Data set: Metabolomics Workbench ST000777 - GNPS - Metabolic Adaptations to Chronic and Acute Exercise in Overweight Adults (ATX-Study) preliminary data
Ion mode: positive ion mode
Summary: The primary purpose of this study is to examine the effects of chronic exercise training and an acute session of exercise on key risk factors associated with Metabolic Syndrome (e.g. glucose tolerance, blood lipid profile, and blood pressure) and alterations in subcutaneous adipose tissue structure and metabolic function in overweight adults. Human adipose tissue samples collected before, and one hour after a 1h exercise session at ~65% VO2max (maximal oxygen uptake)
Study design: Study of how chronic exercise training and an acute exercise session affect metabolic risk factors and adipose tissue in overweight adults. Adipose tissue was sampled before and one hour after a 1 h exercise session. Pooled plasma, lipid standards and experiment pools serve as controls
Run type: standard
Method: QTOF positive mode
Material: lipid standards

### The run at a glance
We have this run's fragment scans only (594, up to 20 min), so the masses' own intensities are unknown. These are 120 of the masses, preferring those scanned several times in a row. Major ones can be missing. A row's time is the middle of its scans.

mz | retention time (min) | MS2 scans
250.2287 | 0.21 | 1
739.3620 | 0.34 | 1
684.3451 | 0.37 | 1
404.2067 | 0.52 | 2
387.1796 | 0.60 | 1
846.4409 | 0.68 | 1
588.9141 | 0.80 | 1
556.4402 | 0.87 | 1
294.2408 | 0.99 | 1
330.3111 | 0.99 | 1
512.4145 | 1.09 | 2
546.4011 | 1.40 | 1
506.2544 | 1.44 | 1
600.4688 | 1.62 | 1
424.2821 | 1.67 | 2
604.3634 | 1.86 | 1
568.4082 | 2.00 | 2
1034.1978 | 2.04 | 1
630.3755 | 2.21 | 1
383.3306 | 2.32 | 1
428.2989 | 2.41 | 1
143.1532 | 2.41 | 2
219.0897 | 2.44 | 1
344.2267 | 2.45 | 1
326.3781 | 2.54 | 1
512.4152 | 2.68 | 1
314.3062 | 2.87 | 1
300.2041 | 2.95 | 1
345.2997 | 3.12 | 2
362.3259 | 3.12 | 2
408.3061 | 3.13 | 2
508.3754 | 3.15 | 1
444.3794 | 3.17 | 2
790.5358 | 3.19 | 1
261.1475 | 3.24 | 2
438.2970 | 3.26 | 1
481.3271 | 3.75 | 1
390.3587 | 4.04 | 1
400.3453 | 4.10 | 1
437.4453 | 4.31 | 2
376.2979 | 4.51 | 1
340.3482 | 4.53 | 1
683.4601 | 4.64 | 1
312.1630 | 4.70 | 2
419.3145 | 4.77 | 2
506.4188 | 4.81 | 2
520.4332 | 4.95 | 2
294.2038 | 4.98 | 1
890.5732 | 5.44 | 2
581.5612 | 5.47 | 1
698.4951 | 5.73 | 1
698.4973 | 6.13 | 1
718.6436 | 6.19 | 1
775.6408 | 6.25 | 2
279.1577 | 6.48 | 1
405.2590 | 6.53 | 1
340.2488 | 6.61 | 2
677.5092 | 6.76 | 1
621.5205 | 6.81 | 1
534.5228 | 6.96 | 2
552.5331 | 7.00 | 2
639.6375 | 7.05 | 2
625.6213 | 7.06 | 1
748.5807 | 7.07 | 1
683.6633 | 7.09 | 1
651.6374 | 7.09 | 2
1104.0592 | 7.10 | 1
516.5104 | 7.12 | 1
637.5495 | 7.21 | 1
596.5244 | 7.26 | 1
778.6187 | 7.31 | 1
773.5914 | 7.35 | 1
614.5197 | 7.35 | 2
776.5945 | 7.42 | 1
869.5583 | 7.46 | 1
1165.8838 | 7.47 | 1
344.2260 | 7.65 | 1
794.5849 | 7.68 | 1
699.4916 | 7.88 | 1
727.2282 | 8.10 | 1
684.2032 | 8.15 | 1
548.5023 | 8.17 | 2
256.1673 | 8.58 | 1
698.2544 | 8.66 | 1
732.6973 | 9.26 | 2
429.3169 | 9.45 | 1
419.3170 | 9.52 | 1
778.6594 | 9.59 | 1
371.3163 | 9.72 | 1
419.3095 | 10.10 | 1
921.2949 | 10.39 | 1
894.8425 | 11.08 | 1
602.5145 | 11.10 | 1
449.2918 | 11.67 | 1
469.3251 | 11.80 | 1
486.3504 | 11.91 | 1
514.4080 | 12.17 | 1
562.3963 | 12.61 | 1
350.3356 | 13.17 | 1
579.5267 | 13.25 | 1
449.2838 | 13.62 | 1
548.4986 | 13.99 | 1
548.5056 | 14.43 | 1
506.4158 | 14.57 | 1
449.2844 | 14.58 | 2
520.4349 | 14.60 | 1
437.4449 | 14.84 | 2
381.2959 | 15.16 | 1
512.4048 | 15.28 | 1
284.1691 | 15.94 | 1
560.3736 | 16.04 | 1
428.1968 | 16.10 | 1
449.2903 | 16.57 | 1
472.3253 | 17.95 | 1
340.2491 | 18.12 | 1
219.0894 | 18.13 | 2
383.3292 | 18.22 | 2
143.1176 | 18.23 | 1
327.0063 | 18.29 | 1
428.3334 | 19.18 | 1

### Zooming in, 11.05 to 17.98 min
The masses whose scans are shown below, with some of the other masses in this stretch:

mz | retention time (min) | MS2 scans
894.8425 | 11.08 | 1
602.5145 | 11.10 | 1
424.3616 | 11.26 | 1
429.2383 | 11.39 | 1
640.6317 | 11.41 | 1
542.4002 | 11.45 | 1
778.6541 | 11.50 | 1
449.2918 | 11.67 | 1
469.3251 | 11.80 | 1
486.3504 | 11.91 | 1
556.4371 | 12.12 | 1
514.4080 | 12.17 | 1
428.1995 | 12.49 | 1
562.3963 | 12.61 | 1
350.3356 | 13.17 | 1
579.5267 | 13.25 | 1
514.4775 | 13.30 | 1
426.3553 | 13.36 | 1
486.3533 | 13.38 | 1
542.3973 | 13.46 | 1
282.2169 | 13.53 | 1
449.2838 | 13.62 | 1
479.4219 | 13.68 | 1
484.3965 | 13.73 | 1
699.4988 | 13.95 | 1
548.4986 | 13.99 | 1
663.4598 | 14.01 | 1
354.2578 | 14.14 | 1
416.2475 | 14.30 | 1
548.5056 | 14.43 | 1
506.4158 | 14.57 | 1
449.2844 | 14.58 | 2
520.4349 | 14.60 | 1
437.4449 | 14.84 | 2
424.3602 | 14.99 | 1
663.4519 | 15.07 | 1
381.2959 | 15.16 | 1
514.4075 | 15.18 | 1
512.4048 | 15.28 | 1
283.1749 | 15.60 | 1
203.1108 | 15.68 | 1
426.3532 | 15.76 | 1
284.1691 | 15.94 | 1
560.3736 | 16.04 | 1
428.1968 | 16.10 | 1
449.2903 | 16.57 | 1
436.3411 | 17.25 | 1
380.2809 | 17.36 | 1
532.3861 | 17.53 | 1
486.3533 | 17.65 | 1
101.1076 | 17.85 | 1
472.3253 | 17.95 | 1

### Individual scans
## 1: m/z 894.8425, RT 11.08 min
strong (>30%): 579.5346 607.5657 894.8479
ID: C56H112NO6+; most likely C56H108O6 as [M+NH4]+. No structure assigned. Likely class: Glycerolipids.
Annotated peaks:
579.5346 = C37H71O4+
607.5657 = C39H75O4+
894.8479 = C56H112NO6+ (precursor)

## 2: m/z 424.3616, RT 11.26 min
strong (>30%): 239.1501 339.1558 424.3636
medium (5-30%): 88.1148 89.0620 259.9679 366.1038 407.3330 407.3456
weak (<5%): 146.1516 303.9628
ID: Ion formula probably C22H50NO6+. This spectrum alone may not be enough to confirm it.

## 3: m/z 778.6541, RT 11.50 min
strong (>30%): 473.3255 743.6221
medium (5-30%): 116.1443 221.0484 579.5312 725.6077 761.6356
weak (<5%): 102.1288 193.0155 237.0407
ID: Neutral losses: H2O + NH3 to 743.6221. Fragments with one fitting formula: 116.1443 C7H18N+.

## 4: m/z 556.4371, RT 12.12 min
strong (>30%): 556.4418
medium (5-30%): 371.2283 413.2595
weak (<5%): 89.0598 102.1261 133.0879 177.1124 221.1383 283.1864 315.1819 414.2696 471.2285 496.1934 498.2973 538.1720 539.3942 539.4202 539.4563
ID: Tentatively Octaethylene glycol monododecyl ether, CCCCCCCCCCCCOCCOCCOCCOCCOCCOCCOCCOCCO or a related isomer (C28H58O9, [M+NH4]+).
Annotated peaks:
89.0598 = C4H9O2+
177.1124 = C8H17O4+
221.1383 = C10H21O5+
371.2283 = C16H35O9+
414.2696 = C18H40NO9+
539.4202 = C28H59O9+ (loss of NH3)
556.4418 = C28H62NO9+ (precursor)

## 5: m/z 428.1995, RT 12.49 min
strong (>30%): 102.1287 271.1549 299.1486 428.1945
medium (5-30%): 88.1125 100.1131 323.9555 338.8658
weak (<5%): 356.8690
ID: Candidate ion formulas, none certain: C23H30N3O3S+ 0.44. Fragments with one fitting formula: 102.1287 C6H16N+, 100.1131 C6H14N+, 88.1125 C5H14N+.

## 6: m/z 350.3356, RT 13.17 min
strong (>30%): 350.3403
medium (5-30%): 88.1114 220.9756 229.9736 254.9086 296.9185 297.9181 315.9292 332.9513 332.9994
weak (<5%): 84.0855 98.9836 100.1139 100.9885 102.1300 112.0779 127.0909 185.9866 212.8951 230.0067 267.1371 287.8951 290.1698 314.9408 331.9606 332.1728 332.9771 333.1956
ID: Fragments with one fitting formula: 88.1114 C5H14N+.

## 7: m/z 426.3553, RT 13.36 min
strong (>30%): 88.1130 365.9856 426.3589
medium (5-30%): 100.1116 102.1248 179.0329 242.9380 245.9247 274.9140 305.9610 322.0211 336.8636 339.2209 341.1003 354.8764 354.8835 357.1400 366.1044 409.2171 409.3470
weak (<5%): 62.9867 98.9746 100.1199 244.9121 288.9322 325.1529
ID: Fragments with one fitting formula: 100.1116 C6H14N+, 88.1130 C5H14N+.

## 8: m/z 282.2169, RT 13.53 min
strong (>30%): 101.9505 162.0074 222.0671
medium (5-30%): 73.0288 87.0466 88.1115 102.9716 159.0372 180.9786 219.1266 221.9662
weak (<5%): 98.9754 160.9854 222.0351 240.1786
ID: Fragments with one fitting formula: 88.1115 C5H14N+, 73.0288 C3H5O2+.

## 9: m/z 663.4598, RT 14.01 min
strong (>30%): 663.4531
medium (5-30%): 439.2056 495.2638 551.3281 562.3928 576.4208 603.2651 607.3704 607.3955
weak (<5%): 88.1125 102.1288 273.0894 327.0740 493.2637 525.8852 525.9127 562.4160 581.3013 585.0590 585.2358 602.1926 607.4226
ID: Fragments with one fitting formula: 102.1288 C6H16N+, 88.1125 C5H14N+.

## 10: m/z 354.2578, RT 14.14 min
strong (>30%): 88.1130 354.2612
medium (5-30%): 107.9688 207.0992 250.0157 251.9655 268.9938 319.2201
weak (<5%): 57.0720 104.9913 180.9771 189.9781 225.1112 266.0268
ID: Neutral losses: H2O + NH3 to 319.2201. Fragments with one fitting formula: 88.1130 C5H14N+.

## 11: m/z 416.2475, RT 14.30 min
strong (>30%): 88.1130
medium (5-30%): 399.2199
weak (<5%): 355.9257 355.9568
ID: Candidate ion formulas, none certain: C17H38NO10+ 0.43. Fragments with one fitting formula: 88.1130 C5H14N+.

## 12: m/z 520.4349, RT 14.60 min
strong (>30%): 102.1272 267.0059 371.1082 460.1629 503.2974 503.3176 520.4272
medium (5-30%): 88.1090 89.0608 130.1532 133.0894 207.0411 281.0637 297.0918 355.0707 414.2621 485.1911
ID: Fragments with one fitting formula: 102.1272 C6H16N+, 89.0608 C4H9O2+. Often a marker: 89.0608 (polyethylene glycol unit); isomers are possible.

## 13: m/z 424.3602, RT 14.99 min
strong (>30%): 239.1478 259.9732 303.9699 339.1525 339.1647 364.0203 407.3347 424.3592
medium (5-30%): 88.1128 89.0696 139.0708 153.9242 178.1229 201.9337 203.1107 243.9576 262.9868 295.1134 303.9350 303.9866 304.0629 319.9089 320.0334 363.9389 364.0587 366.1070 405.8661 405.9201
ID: Neutral losses: NH3 to 407.3347. Fragments with one fitting formula: 88.1128 C5H14N+.

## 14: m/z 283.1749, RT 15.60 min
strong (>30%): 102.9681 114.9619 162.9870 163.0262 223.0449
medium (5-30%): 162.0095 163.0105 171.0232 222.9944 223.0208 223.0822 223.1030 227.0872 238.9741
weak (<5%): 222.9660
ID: Ion formula probably C12H27O7+. This spectrum alone may not be enough to confirm it. Much of the strong signal is not assigned to this ion.

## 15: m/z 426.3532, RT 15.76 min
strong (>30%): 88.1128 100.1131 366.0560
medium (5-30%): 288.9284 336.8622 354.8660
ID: Fragments with one fitting formula: 100.1131 C6H14N+, 88.1128 C5H14N+.

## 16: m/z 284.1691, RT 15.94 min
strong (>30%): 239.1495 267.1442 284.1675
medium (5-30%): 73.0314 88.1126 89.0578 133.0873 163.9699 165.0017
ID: Candidate ion formulas, none certain: C11H26NO7+ 0.79. Assuming C11H26NO7+: fragment formulas: 267.1442 C11H23O7+, 239.1495 C10H23O6+, 133.0873 C6H13O3+. Neutral losses: NH3 to 267.1442, CH3NO to 239.1495.

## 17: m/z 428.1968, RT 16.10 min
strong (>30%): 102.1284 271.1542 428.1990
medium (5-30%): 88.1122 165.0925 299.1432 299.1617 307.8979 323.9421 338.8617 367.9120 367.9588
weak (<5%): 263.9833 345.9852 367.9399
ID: Fragments with one fitting formula: 165.0925 C10H13O2+, 102.1284 C6H16N+, 88.1122 C5H14N+.

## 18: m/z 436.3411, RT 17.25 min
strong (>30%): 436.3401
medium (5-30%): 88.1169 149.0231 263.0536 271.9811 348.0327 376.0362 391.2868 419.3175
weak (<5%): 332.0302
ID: Neutral losses: NH3 to 419.3175, C2H7N to 391.2868.

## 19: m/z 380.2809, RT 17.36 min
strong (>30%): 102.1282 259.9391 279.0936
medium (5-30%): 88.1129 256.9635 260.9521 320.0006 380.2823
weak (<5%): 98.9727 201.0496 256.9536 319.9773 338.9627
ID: Fragments with one fitting formula: 102.1282 C6H16N+, 88.1129 C5H14N+.

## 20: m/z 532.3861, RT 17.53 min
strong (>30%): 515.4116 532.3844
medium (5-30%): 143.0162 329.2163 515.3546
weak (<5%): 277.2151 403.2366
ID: Ion formula probably C28H54NO8+.

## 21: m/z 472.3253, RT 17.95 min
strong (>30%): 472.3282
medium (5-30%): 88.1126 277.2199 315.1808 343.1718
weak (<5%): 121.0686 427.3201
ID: Ion formula probably C25H46NO7+. This scan alone may not settle the call.
Annotated peaks:
315.1808 = C16H27O6+
472.3282 = C25H46NO7+ (precursor)

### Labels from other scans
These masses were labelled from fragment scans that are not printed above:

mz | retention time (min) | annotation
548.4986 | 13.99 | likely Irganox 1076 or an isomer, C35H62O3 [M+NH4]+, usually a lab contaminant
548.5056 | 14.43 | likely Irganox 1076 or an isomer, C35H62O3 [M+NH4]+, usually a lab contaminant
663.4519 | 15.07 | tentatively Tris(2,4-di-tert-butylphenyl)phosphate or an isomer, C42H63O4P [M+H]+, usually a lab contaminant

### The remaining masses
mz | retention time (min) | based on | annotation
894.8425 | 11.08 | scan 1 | probably C56H108O6 [M+NH4]+
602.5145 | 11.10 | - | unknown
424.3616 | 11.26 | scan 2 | tentatively C22H50NO6+
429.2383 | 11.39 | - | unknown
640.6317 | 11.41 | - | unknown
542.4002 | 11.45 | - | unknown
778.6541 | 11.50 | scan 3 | unknown
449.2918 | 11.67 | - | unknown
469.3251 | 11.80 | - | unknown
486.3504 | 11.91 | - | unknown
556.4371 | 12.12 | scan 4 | tentatively Octaethylene glycol monododecyl ether or an isomer, C28H58O9 [M+NH4]+, usually a lab contaminant
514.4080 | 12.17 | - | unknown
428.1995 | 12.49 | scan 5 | unknown
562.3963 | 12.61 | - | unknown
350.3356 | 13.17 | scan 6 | unknown
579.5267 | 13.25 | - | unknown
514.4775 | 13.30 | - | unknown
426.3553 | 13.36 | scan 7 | unknown
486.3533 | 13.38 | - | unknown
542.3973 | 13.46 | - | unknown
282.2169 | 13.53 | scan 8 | unknown
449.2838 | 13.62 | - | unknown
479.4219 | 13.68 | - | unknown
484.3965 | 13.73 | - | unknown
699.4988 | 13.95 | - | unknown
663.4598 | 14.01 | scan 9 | unknown
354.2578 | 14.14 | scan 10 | unknown
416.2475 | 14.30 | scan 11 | unknown
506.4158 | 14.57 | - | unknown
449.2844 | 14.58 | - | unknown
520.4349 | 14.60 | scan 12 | unknown
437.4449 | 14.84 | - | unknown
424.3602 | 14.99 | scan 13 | unknown
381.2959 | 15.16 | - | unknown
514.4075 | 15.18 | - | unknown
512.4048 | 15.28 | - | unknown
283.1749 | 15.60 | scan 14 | tentatively C12H27O7+ (the spectrum may be mixed)
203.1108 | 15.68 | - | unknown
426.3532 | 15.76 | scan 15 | unknown
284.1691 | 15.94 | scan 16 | unknown
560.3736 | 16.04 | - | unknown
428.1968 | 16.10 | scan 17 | unknown
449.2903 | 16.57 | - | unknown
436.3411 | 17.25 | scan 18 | unknown
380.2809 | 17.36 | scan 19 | unknown
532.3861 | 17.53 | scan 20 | tentatively C28H54NO8+
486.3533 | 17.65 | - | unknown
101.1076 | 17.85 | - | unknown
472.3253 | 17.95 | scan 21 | tentatively C25H46NO7+